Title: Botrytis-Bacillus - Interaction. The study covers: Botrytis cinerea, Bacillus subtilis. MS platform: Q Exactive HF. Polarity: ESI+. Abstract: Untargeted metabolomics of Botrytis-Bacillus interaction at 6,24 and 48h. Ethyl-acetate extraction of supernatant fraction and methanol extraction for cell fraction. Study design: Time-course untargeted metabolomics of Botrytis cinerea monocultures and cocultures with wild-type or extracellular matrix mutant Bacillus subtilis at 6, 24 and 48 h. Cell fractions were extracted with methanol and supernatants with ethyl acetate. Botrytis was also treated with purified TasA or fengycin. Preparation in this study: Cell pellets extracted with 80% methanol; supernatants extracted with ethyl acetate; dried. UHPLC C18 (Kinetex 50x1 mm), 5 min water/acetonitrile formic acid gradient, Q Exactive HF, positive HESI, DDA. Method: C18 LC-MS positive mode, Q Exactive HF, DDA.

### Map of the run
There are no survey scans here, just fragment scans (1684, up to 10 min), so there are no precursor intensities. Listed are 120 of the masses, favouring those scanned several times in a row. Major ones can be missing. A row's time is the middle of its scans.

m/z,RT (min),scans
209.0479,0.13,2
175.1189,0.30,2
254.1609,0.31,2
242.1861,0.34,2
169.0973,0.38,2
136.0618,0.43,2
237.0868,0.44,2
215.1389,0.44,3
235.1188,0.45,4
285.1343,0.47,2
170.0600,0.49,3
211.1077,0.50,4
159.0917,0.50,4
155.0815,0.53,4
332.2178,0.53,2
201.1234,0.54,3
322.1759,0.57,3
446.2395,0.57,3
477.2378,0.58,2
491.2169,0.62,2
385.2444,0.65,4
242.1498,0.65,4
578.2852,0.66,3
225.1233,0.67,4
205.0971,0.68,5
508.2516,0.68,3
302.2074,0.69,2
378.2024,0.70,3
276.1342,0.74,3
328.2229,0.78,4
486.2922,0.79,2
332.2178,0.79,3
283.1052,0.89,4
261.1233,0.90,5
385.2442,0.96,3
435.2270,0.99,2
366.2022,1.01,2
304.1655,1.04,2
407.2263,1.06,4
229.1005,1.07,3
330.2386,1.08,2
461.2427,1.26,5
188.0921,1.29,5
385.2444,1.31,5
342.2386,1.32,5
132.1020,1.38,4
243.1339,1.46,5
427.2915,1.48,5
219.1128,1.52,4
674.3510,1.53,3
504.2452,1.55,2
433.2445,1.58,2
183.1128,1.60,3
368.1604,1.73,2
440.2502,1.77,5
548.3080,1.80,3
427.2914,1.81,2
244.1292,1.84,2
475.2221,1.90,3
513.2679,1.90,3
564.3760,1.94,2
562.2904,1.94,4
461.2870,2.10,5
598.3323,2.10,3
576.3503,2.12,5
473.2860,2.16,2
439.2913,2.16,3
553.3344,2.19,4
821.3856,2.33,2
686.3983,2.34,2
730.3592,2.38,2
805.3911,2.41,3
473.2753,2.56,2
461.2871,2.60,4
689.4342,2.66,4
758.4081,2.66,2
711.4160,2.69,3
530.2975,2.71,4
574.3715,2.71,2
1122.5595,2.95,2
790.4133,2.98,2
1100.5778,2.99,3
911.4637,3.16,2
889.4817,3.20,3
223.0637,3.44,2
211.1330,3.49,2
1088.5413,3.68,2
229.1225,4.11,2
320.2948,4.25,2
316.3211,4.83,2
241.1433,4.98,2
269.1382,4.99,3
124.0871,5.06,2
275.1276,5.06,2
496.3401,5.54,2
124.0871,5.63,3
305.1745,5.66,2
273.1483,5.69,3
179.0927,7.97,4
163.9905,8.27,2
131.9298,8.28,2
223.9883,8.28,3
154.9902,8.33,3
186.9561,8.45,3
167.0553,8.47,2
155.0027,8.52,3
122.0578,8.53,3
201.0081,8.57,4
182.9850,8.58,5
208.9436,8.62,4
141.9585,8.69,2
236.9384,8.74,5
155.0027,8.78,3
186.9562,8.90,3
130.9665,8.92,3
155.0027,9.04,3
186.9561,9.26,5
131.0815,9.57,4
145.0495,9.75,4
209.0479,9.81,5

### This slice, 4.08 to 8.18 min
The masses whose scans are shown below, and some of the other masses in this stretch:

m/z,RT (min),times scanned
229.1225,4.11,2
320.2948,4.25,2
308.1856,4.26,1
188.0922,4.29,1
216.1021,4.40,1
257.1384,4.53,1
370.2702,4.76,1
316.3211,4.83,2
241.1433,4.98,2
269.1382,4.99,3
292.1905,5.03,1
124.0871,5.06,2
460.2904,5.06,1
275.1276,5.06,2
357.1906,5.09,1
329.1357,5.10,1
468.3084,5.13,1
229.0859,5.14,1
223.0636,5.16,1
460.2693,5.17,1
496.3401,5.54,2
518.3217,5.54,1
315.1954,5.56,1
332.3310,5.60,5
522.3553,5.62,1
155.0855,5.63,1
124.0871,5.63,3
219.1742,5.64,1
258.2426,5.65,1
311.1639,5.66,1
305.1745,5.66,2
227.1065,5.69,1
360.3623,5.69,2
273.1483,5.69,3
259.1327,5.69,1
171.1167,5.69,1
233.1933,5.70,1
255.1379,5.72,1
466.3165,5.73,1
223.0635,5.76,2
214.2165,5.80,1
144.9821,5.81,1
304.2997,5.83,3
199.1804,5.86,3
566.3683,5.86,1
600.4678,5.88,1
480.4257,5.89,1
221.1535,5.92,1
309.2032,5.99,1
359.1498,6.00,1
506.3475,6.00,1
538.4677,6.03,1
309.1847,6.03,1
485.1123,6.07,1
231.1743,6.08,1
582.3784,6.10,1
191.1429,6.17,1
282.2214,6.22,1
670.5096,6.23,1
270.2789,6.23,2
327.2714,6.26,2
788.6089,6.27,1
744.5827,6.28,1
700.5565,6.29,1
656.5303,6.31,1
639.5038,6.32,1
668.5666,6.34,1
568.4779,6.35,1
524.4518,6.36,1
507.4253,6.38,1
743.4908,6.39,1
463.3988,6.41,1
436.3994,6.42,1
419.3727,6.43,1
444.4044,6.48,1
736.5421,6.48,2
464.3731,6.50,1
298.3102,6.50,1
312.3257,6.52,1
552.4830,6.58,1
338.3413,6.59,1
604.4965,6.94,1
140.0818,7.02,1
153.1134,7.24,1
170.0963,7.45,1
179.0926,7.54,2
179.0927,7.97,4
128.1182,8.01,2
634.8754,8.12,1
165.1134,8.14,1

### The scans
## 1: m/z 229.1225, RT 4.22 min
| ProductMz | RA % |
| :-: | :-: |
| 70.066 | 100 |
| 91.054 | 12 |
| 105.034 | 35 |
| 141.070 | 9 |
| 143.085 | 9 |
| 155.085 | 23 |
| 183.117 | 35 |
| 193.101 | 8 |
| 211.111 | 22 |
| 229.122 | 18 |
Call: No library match. No confident formula. Losses from the precursor: H2O to 211.111, CH2O2 to 183.117. Low-mass fragments fit 155.085 C12H11+, 141.070 C11H9+, 91.054 C7H7+, 70.066 C4H8N+. Possible markers: 70.066 (proline immonium).

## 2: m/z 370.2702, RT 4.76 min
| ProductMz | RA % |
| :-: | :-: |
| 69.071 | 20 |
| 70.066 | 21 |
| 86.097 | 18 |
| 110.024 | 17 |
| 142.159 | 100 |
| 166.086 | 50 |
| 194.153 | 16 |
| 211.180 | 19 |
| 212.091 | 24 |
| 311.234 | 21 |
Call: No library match. Candidate ion formulas, none certain: C19H36N3O4+, score 0.35. Low-mass fragments fit 142.159 C9H20N+, 110.024 C5H4NO2+, 86.097 C5H12N+, 70.066 C4H8N+. Possible markers: 86.097 (leucine or isoleucine immonium), 70.066 (proline immonium).

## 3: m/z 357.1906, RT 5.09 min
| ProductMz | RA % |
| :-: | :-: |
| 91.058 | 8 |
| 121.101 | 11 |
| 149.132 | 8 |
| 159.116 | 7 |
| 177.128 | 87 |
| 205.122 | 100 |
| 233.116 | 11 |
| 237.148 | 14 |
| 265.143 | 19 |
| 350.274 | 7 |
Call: C18H29O7+; most likely C18H28O7 as [M+H]+. No structure assigned. (p = 0.85).
Assigned peaks:
  m/z 121.101 C9H13+
  m/z 149.132 C11H17+
  m/z 159.116 C12H15+
  m/z 177.128 C12H17O+
  m/z 205.122 C13H17O2+
  m/z 237.148 C14H21O3+
  m/z 265.143 C15H21O4+ (loss of C3H8O3)

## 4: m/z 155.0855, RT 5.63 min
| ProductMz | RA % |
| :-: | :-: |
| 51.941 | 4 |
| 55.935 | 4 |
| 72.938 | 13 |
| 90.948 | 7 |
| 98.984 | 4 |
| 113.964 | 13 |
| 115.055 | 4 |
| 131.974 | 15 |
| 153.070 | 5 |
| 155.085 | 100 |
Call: Tentative composition C12H11+. The call may need more than this one scan.

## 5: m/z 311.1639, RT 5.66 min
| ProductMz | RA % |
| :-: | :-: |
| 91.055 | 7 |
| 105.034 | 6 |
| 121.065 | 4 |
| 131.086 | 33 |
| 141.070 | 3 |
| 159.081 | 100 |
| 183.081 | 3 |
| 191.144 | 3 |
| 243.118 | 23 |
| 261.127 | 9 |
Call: Composition C20H23O3+; not identified further. (p = 0.95).
Assigned peaks:
  m/z 91.055 C7H7+
  m/z 105.034 C7H5O+
  m/z 131.086 C10H11+
  m/z 159.081 C11H11O+
  m/z 243.118 C19H15+
  m/z 261.127 C19H17O+

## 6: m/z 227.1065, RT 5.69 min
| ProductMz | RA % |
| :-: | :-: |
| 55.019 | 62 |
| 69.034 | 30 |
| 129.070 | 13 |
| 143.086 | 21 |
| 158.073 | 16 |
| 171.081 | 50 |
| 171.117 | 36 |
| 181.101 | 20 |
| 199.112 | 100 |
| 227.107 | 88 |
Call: Composition C15H15O2+; not identified further. (p = 1.00).
Assigned peaks:
  m/z 55.019 C3H3O+
  m/z 69.034 C4H5O+
  m/z 129.070 C10H9+ (loss of C5H6O2)
  m/z 143.086 C11H11+ (loss of C4H4O2)
  m/z 158.073 C11H10O+•
  m/z 171.081 C12H11O+ (loss of C3H4O)
  m/z 171.117 C13H15+ (loss of C2O2)
  m/z 181.101 C14H13+ (loss of CH2O2)
  m/z 199.112 C14H15O+ (loss of CO)
  m/z 227.107 C15H15O2+ (precursor)

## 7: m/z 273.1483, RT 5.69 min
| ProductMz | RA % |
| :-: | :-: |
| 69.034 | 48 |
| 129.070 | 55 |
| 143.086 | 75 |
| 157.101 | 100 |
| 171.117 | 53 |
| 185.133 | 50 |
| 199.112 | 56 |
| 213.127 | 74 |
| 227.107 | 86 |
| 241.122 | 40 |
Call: Composition C17H21O3+; not identified further. (p = 0.99).
Assigned peaks:
  m/z 69.034 C4H5O+
  m/z 129.070 C10H9+
  m/z 143.086 C11H11+
  m/z 157.101 C12H13+
  m/z 171.117 C13H15+
  m/z 185.133 C14H17+ (loss of C3H4O3)
  m/z 199.112 C14H15O+ (loss of C3H6O2)
  m/z 213.127 C15H17O+ (loss of C2H4O2)
  m/z 227.107 C15H15O2+ (loss of C2H6O)
  m/z 241.122 C16H17O2+ (loss of CH4O)

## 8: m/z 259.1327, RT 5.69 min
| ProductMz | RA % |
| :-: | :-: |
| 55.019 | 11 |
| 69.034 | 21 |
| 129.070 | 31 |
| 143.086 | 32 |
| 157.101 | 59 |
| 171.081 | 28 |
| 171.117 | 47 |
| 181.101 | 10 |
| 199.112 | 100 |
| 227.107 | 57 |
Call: Composition C16H19O3+; not identified further. (p = 1.00).
Assigned peaks:
  m/z 55.019 C3H3O+
  m/z 69.034 C4H5O+
  m/z 129.070 C10H9+
  m/z 143.086 C11H11+
  m/z 157.101 C12H13+
  m/z 171.081 C12H11O+ (loss of C4H8O2)
  m/z 171.117 C13H15+ (loss of C3H4O3)
  m/z 181.101 C14H13+ (loss of C2H6O3)
  m/z 199.112 C14H15O+ (loss of C2H4O2)
  m/z 227.107 C15H15O2+ (loss of CH4O)

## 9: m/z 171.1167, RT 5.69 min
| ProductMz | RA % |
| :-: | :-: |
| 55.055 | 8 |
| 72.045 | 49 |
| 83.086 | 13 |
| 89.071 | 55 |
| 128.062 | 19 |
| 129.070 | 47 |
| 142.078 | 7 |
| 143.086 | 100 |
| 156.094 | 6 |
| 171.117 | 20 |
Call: Composition C13H15+; not identified further. (p = 0.99).
Assigned peaks:
  m/z 55.055 C4H7+
  m/z 83.086 C6H11+ (loss of C7H4)
  m/z 128.062 C10H8+•
  m/z 129.070 C10H9+ (loss of C3H6)
  m/z 143.086 C11H11+ (loss of C2H4)
  m/z 171.117 C13H15+ (precursor)

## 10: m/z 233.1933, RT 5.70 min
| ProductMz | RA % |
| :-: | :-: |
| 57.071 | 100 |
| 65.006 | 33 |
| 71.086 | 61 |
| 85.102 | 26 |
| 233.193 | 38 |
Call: C13H29OS+; most likely C13H28OS as [M+H]+. No structure assigned. (p = 0.98).
Assigned peaks:
  m/z 57.071 C4H9+
  m/z 65.006 CH5OS+
  m/z 71.086 C5H11+
  m/z 85.102 C6H13+
  m/z 233.193 C13H29OS+ (precursor)
Structure candidates for C13H28OS [M+H]+, most likely first:
  1-methylsulfinyldodecane, CCCCCCCCCCCCS(C)=O: 0.47
  not listed: 0.53

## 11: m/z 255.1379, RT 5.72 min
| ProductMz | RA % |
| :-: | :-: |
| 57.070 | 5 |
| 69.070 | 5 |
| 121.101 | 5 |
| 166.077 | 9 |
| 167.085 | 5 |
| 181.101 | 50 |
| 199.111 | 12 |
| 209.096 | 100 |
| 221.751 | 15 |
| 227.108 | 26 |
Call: Composition C17H19O2+; not identified further. (p = 0.97).
Assigned peaks:
  m/z 57.070 C4H9+
  m/z 69.070 C5H9+
  m/z 121.101 C9H13+
  m/z 167.085 C13H11+ (loss of C4H8O2)
  m/z 181.101 C14H13+ (loss of C3H6O2)
  m/z 209.096 C15H13O+ (loss of C2H6O)
  m/z 227.108 C15H15O2+ (loss of C2H4)

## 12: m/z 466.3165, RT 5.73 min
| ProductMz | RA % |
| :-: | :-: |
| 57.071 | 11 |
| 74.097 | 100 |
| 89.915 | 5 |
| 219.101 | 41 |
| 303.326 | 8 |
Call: Tentative composition C26H44NO6+. (p = 0.59).
Assigned peaks:
  m/z 57.071 C4H9+
  m/z 74.097 C4H12N+

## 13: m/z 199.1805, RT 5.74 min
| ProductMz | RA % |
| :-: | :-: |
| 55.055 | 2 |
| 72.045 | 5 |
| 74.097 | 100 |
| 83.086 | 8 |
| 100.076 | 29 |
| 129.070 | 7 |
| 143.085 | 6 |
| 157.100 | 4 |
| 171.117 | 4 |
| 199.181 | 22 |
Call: C11H23N2O+; most likely C11H22N2O as [M+H]+. No structure assigned. (p = 0.95). Likely class: Organic carbonic acids and derivatives.
Assigned peaks:
  m/z 72.045 C3H6NO+
  m/z 74.097 C4H12N+
  m/z 83.086 C6H11+
  m/z 100.076 C5H10NO+ (loss of C6H13N)
  m/z 199.181 C11H23N2O+ (precursor)
Structure candidates for C11H22N2O [M+H]+, most likely first:
  3-cyclohexyl-1,1-diethylurea, CCN(CC)C(=O)NC1CCCCC1: 0.20
  not listed: 0.80

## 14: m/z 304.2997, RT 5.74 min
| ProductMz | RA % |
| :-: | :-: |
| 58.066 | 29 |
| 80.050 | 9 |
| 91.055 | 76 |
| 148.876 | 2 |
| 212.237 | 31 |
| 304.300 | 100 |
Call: Benzododecinium, CCCCCCCCCCCC[N+](C)(C)Cc1ccccc1 or a close isomer (C21H38N, [M]+). (p = 0.97). Likely class: Benzene and substituted derivatives.
Assigned peaks:
  m/z 58.066 C3H8N+
  m/z 80.050 C5H6N+
  m/z 91.055 C7H7+
  m/z 212.237 C14H30N+ (loss of C7H8)
  m/z 304.300 C21H38N+ (precursor)

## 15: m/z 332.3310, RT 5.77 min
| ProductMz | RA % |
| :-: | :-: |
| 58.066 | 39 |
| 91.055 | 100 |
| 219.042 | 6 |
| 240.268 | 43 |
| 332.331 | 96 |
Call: Benzyl-dimethyl-tetradecylammonium, CCCCCCCCCCCCCC[N+](C)(C)Cc1ccccc1 or a close isomer (C23H42N, [M]+). (p = 0.96). Likely class: Benzene and substituted derivatives.
Assigned peaks:
  m/z 58.066 C3H8N+
  m/z 91.055 C7H7+
  m/z 240.268 C16H34N+ (loss of C7H8)
  m/z 332.331 C23H42N+ (precursor)

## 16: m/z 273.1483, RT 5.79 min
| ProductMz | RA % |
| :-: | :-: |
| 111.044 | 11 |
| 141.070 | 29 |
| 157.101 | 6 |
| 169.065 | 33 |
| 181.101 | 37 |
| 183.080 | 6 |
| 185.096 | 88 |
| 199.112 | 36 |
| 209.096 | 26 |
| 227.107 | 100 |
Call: Composition C17H21O3+; not identified further. (p = 0.99).
Assigned peaks:
  m/z 111.044 C6H7O2+
  m/z 141.070 C11H9+
  m/z 157.101 C12H13+
  m/z 169.065 C12H9O+
  m/z 181.101 C14H13+ (loss of C3H8O3)
  m/z 183.080 C13H11O+ (loss of C4H10O2)
  m/z 185.096 C13H13O+ (loss of C4H8O2)
  m/z 199.112 C14H15O+ (loss of C3H6O2)
  m/z 209.096 C15H13O+
  m/z 227.107 C15H15O2+ (loss of C2H6O)

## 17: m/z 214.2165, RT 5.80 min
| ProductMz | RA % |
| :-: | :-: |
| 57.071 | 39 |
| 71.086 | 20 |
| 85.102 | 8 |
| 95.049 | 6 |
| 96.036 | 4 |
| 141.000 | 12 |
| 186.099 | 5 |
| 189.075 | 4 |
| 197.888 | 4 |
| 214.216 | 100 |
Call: Composition C13H28NO+; not identified further. (p = 1.00).
Assigned peaks:
  m/z 57.071 C4H9+
  m/z 71.086 C5H11+
  m/z 85.102 C6H13+
  m/z 214.216 C13H28NO+ (precursor)

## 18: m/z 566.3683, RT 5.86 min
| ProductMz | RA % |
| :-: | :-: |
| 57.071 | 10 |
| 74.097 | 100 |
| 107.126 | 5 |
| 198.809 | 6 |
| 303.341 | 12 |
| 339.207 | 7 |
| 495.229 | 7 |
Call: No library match. Candidate ion formulas, none certain: C31H52NO8+, score 0.15. Low-mass fragments fit 74.097 C4H12N+.

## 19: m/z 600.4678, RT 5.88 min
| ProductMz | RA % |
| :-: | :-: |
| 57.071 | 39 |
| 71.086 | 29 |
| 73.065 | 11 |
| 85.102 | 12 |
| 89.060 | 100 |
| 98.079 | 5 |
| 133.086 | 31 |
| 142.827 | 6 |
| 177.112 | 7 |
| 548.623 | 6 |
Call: [M+NH4]+ of Polidocanol (C30H62O10); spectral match. CCCCCCCCCCCCOCCOCCOCCOCCOCCOCCOCCOCCOCCO Chain isomers are possible. Class: Organic oxygen compounds / Organooxygen compounds.
Assigned peaks:
  m/z 57.071 C4H9+
  m/z 71.086 C5H11+
  m/z 73.065 C4H9O+
  m/z 85.102 C6H13+
  m/z 89.060 C4H9O2+
  m/z 133.086 C6H13O3+
  m/z 177.112 C8H17O4+

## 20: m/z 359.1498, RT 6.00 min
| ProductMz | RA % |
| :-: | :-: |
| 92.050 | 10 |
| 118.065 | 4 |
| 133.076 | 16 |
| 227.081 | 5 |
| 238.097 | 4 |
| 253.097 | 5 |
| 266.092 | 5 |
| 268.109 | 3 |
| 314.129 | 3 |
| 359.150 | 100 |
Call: Reads as metal adduct ion. (p = 0.55)

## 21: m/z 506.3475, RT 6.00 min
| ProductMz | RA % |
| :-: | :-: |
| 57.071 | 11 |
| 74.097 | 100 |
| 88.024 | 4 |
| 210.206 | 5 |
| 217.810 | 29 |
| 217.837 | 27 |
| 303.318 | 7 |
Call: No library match. Candidate ion formulas, none certain: C29H48NO6+, score 0.08. Low-mass fragments fit 74.097 C4H12N+.

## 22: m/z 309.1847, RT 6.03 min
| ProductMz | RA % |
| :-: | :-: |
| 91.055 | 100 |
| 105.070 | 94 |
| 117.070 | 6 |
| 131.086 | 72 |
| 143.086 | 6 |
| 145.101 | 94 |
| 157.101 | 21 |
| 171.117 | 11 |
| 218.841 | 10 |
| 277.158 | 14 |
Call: Composition C21H25O2+; not identified further. (p = 1.00).
Assigned peaks:
  m/z 91.055 C7H7+
  m/z 105.070 C8H9+
  m/z 117.070 C9H9+
  m/z 131.086 C10H11+
  m/z 143.086 C11H11+
  m/z 145.101 C11H13+
  m/z 157.101 C12H13+
  m/z 171.117 C13H15+
  m/z 277.158 C20H21O+ (loss of CH4O)

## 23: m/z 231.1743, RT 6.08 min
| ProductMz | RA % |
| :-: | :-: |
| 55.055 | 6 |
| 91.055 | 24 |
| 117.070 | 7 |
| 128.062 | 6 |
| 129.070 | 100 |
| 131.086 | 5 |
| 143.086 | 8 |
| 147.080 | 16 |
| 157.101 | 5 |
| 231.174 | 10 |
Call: Composition C16H23O+; not identified further. (p = 0.99).
Assigned peaks:
  m/z 55.055 C4H7+
  m/z 91.055 C7H7+
  m/z 117.070 C9H9+
  m/z 129.070 C10H9+
  m/z 131.086 C10H11+
  m/z 143.086 C11H11+ (loss of C5H12O)
  m/z 147.080 C10H11O+ (loss of C6H12)
  m/z 157.101 C12H13+ (loss of C4H10O)
  m/z 231.174 C16H23O+ (precursor)

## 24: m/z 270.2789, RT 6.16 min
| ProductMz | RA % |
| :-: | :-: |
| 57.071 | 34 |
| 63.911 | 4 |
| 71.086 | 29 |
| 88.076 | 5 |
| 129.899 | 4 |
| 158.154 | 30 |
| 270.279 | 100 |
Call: C17H36NO+; most likely C17H35NO as [M+H]+. No structure assigned. (p = 0.97).
Assigned peaks:
  m/z 57.071 C4H9+
  m/z 71.086 C5H11+
  m/z 88.076 C4H10NO+
  m/z 158.154 C9H20NO+
  m/z 270.279 C17H36NO+ (precursor)
Structure candidates for C17H35NO [M+H]+, most likely first:
  N,N-bis(2-ethylhexyl)formamide, CCCCC(CC)CN(C=O)CC(CC)CCCC: 0.28
  N,N-dioctylformamide, CCCCCCCCN(C=O)CCCCCCCC: 0.06
  N-octylnonanamide, CCCCCCCCNC(=O)CCCCCCCC: 0.04
  not listed: 0.62

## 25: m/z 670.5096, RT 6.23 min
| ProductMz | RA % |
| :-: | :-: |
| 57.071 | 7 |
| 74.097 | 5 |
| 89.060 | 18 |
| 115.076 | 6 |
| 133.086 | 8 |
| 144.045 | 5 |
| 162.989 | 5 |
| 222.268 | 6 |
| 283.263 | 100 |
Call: C34H72NO11+; most likely C34H68O11 as [M+NH4]+. No structure assigned. (p = 0.97). Likely class: Fatty Acyls.
Assigned peaks:
  m/z 57.071 C4H9+
  m/z 89.060 C4H9O2+
  m/z 115.076 C6H11O2+
  m/z 133.086 C6H13O3+
  m/z 283.263 C18H35O2+
Structure candidates for C34H68O11 [M+NH4]+, most likely first:
  CCCCCCCCCCCCCCCC(=O)OCCOCCOCCOCCOCCOCCOCCOCCOCCO: 0.51
  not listed: 0.49

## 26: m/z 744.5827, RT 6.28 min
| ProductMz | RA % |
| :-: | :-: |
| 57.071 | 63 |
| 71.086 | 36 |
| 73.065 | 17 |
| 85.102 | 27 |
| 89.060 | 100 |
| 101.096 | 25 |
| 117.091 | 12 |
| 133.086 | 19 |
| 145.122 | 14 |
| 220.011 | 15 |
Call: C38H82NO12+; most likely C38H78O12 as [M+NH4]+. No structure assigned. (p = 0.98). Likely class: Organooxygen compounds.
Assigned peaks:
  m/z 57.071 C4H9+
  m/z 71.086 C5H11+
  m/z 73.065 C4H9O+
  m/z 85.102 C6H13+
  m/z 89.060 C4H9O2+
  m/z 101.096 C6H13O+
  m/z 117.091 C6H13O2+
  m/z 133.086 C6H13O3+
  m/z 145.122 C8H17O2+
Structure candidates for C38H78O12 [M+NH4]+, most likely first:
  CCCCCCCCCCCCOCCOCCOCCOCCOCCOCCOCCOCCOCCOCCOCCOCCCC: 0.48
  CCCCCCCCCCCCCCCCOCCOCCOCCOCCOCCOCCOCCOCCOCCOCCOCCO: 0.14
  not listed: 0.38

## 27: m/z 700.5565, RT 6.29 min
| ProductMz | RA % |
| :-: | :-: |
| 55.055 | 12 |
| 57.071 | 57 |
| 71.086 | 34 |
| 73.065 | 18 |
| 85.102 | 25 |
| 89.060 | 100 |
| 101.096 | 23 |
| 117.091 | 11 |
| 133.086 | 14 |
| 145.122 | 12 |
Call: C36H78NO11+; most likely C36H74O11 as [M+NH4]+. No structure assigned. (p = 0.97). Likely class: Organooxygen compounds.
Assigned peaks:
  m/z 55.055 C4H7+
  m/z 57.071 C4H9+
  m/z 71.086 C5H11+
  m/z 73.065 C4H9O+
  m/z 85.102 C6H13+
  m/z 89.060 C4H9O2+
  m/z 101.096 C6H13O+
  m/z 117.091 C6H13O2+
  m/z 133.086 C6H13O3+
  m/z 145.122 C8H17O2+
Structure candidates for C36H74O11 [M+NH4]+, most likely first:
  CCCCCCCCCCCCCCCCOCCOCCOCCOCCOCCOCCOCCOCCOCCOCCO: 0.51
  not listed: 0.49

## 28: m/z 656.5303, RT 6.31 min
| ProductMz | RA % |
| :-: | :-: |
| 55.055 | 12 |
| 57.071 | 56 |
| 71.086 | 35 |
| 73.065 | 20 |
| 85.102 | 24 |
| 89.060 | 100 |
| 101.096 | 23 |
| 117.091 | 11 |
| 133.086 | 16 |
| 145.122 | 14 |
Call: Likely CCCCCCCCCCCCCCCCOCCOCCOCCOCCOCCOCCOCCOCCOCCO or a close isomer (C34H70O10, [M+NH4]+). (p = 0.70). Likely class: Organooxygen compounds.
Assigned peaks:
  m/z 55.055 C4H7+
  m/z 57.071 C4H9+
  m/z 71.086 C5H11+
  m/z 73.065 C4H9O+
  m/z 85.102 C6H13+
  m/z 101.096 C6H13O+
  m/z 117.091 C6H13O2+
  m/z 145.122 C8H17O2+

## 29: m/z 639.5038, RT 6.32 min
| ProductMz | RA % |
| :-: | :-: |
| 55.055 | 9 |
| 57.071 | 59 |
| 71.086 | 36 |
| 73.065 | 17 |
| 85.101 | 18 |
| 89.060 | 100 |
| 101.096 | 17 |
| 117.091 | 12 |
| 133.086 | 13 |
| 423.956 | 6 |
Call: Appears at about the same time as scan 28, and the two masses fit one molecule, C34H70O10, as [M+NH4]+ there and [M+H]+ here. That would make the ion C34H71O10+.
Assigned peaks:
  m/z 55.055 C4H7+
  m/z 57.071 C4H9+
  m/z 71.086 C5H11+
  m/z 73.065 C4H9O+
  m/z 85.101 C6H13+
  m/z 101.096 C6H13O+
  m/z 117.091 C6H13O2+
Structure candidates for C34H70O10 [M+H]+, most likely first:
  CCCCCCCCCCCCCCCCOCCOCCOCCOCCOCCOCCOCCOCCOCCO: 0.53
  not listed: 0.47

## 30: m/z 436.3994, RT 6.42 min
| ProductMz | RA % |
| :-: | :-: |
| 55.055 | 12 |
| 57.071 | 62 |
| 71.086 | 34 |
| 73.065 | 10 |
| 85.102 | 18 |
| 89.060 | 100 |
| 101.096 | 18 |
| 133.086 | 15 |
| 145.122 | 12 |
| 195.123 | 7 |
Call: Tentatively 1-[2-[2-[2-(2-butoxyethoxy)ethoxy]ethoxy]ethoxy]dodecane, CCCCCCCCCCCCOCCOCCOCCOCCOCCCC or a related isomer (C24H50O5, [M+NH4]+). (p = 0.65). Likely class: Organooxygen compounds.
Assigned peaks:
  m/z 55.055 C4H7+
  m/z 57.071 C4H9+
  m/z 71.086 C5H11+
  m/z 73.065 C4H9O+
  m/z 85.102 C6H13+
  m/z 101.096 C6H13O+
  m/z 145.122 C8H17O2+
  m/z 195.123 C8H19O5+

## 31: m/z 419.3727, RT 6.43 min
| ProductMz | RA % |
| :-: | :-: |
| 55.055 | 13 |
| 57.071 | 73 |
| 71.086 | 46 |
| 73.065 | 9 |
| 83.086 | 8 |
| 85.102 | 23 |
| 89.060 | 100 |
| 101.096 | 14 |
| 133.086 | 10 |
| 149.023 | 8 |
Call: Appears at about the same time as scan 30, and together they fit one molecule, C24H50O5, as [M+NH4]+ there and [M+H]+ here. That would make the ion C24H51O5+.
Assigned peaks:
  m/z 55.055 C4H7+
  m/z 57.071 C4H9+
  m/z 71.086 C5H11+
  m/z 73.065 C4H9O+
  m/z 83.086 C6H11+
  m/z 85.102 C6H13+
  m/z 101.096 C6H13O+
Structure candidates for C24H50O5 [M+H]+, most likely first:
  2-[2-[2-(2-hexadecoxyethoxy)ethoxy]ethoxy]ethanol, CCCCCCCCCCCCCCCCOCCOCCOCCOCCO: 0.49
  not listed: 0.51

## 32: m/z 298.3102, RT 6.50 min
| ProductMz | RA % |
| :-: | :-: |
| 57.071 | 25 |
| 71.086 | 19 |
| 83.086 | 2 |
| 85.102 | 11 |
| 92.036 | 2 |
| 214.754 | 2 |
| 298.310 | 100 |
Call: Composition C19H40NO+; not identified further. (p = 1.00).
Assigned peaks:
  m/z 57.071 C4H9+
  m/z 71.086 C5H11+
  m/z 83.086 C6H11+
  m/z 85.102 C6H13+
  m/z 298.310 C19H40NO+ (precursor)

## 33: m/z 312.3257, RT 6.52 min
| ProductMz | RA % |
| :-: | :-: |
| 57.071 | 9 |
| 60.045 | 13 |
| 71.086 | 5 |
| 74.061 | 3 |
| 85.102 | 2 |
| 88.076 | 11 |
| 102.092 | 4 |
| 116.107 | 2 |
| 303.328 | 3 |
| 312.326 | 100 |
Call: C20H42NO+; most likely C20H41NO as [M+H]+. No structure assigned. (p = 0.98).
Assigned peaks:
  m/z 57.071 C4H9+
  m/z 60.045 C2H6NO+
  m/z 71.086 C5H11+
  m/z 74.061 C3H8NO+
  m/z 85.102 C6H13+
  m/z 88.076 C4H10NO+
  m/z 102.092 C5H12NO+
  m/z 116.107 C6H14NO+
  m/z 312.326 C20H42NO+ (precursor)
Structure candidates for C20H41NO [M+H]+, most likely first:
  3,7,11,15-tetramethylhexadecanamide, CC(C)CCCC(C)CCCC(C)CCCC(C)CC(N)=O: 0.18
  not listed: 0.82

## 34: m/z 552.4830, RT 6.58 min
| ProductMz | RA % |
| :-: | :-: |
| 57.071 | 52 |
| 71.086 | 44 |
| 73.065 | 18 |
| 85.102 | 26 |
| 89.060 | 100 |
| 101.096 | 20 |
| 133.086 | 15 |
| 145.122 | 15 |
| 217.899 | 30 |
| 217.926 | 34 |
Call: C30H66NO7+; most likely C30H62O7 as [M+NH4]+. No structure assigned. (p = 0.97). Likely class: Organooxygen compounds.
Assigned peaks:
  m/z 57.071 C4H9+
  m/z 71.086 C5H11+
  m/z 73.065 C4H9O+
  m/z 85.102 C6H13+
  m/z 101.096 C6H13O+
  m/z 145.122 C8H17O2+
Structure candidates for C30H62O7 [M+NH4]+, most likely first:
  CCCCCCCCCCCCCCCCCCOCCOCCOCCOCCOCCOCCO: 0.15
  CCCCCCCCCCCCCCOCCOCCOCCOCCOCCOCCOCCCC (in silico): 0.15
  not listed: 0.70

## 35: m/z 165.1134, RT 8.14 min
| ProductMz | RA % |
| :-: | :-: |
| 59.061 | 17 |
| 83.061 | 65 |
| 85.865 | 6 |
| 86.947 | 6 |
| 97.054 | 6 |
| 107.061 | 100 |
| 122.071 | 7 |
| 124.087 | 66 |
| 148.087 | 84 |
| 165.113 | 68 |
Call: Composition C8H13N4+; not identified further. (p = 1.00).
Assigned peaks:
  m/z 59.061 C2H7N2+
  m/z 83.061 C4H7N2+ (loss of C4H6N2)
  m/z 107.061 C6H7N2+ (loss of C2H6N2)
  m/z 122.071 C6H8N3+ (loss of C2H5N)
  m/z 124.087 C6H10N3+ (loss of C2H3N)
  m/z 148.087 C8H10N3+ (loss of NH3)
  m/z 165.113 C8H13N4+ (precursor)

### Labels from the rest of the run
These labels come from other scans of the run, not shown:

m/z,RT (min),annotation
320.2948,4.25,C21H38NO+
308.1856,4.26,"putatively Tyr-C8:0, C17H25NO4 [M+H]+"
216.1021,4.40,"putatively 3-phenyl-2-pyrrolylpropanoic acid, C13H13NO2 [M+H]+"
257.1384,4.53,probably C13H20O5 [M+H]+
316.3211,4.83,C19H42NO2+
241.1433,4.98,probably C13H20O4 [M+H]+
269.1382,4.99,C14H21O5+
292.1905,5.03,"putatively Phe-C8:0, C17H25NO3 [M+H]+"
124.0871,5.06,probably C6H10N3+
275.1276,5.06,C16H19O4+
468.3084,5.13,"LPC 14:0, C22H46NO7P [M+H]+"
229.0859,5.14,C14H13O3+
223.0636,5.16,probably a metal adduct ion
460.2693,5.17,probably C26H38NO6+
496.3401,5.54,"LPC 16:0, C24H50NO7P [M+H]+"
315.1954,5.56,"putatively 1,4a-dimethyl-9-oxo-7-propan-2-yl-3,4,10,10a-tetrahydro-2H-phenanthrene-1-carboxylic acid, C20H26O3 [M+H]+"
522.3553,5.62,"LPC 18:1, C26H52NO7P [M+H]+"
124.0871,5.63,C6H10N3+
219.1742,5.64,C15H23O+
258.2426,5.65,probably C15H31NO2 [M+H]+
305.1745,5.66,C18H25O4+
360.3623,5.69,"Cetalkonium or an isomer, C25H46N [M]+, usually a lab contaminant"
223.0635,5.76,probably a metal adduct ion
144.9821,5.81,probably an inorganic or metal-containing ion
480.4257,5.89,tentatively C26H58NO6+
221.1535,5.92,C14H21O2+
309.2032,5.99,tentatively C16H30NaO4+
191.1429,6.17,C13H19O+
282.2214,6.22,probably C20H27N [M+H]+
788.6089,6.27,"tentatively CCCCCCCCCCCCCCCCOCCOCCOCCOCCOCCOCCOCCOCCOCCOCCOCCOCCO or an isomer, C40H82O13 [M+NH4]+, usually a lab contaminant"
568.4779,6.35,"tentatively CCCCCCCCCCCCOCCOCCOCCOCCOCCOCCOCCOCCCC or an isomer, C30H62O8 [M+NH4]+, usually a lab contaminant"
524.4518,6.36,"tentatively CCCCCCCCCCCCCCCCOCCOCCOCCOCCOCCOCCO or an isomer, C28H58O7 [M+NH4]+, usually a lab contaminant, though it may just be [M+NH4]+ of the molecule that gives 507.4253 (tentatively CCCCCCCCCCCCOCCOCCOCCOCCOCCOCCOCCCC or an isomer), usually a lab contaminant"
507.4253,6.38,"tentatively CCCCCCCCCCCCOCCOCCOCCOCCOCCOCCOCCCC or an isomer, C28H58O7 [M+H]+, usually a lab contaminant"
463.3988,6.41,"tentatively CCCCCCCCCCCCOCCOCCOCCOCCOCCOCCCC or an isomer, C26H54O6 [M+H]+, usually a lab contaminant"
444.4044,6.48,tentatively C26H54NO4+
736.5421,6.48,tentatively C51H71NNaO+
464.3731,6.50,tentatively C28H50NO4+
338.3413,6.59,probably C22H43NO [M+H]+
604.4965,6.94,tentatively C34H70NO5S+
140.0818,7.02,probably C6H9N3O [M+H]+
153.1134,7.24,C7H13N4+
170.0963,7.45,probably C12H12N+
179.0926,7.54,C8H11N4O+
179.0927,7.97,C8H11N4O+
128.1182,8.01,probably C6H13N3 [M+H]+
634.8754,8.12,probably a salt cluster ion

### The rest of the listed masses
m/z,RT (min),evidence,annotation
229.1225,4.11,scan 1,not assigned
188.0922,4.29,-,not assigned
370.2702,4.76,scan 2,not assigned
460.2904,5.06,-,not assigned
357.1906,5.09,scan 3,probably C18H28O7 [M+H]+
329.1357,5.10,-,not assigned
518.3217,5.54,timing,probably [M+Na]+ of the molecule that gives 496.3401 (LPC 16:0)
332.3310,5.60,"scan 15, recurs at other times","Benzyl-dimethyl-tetradecylammonium or an isomer, C23H42N [M]+, usually a lab contaminant (perhaps background, or a peak's tail)"
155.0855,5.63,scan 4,tentatively C12H11+
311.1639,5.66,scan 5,C20H23O3+
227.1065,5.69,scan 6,C15H15O2+
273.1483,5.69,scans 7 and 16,C17H21O3+
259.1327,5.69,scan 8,C16H19O3+
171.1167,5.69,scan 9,C13H15+
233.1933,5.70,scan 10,probably C13H28OS [M+H]+
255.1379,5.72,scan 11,C17H19O2+
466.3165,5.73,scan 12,tentatively C26H44NO6+
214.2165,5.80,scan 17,C13H28NO+
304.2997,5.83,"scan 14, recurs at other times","Benzododecinium or an isomer, C21H38N [M]+, usually a lab contaminant (perhaps background, or a peak's tail)"
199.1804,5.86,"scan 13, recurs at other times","probably C11H22N2O [M+H]+ (perhaps background, or a peak's tail)"
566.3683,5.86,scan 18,not assigned
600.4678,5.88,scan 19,"putatively Polidocanol or an isomer, C30H62O10 [M+NH4]+, usually a lab contaminant"
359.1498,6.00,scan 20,probably a metal adduct ion
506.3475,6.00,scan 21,not assigned
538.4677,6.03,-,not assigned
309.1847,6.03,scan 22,C21H25O2+
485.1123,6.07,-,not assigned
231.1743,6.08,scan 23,C16H23O+
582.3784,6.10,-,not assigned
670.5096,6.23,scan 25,probably C34H68O11 [M+NH4]+
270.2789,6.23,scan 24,probably C17H35NO [M+H]+
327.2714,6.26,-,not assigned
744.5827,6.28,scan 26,"probably C38H78O12 [M+NH4]+, in a PEG-type series, so probably a contaminant"
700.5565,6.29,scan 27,"probably C36H74O11 [M+NH4]+, in a PEG-type series, so probably a contaminant"
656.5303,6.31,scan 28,"likely CCCCCCCCCCCCCCCCOCCOCCOCCOCCOCCOCCOCCOCCOCCO or an isomer, C34H70O10 [M+NH4]+, usually a lab contaminant"
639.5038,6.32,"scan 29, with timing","probably [M+H]+ of the molecule that gives 656.5303 (likely CCCCCCCCCCCCCCCCOCCOCCOCCOCCOCCOCCOCCOCCOCCO or an isomer), usually a lab contaminant"
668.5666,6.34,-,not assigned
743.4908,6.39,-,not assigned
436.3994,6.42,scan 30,"tentatively 1-[2-[2-[2-(2-butoxyethoxy)ethoxy]ethoxy]ethoxy]dodecane or an isomer, C24H50O5 [M+NH4]+, usually a lab contaminant"
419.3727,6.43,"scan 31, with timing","probably [M+H]+ of the molecule that gives 436.3994 (C24H50O5), usually a lab contaminant"
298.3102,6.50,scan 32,C19H40NO+
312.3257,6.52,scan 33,probably C20H41NO [M+H]+
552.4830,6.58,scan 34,probably C30H62O7 [M+NH4]+
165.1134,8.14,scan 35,C8H13N4+

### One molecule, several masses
- At 5.54 min, 2 masses probably come from one molecule, LPC 16:0 (C24H50NO7P): 496.3401 [M+H]+ and 518.3217 [M+Na]+.
- At 6.31 min, 2 masses probably come from one molecule, likely CCCCCCCCCCCCCCCCOCCOCCOCCOCCOCCOCCOCCOCCOCCO or an isomer (C34H70O10), usually a lab contaminant: 656.5303 [M+NH4]+ and 639.5038 [M+H]+.
- At 6.42 min, 2 masses probably come from one molecule, tentatively 1-[2-[2-[2-(2-butoxyethoxy)ethoxy]ethoxy]ethoxy]dodecane or an isomer (C24H50O5), usually a lab contaminant: 436.3994 [M+NH4]+ and 419.3727 [M+H]+.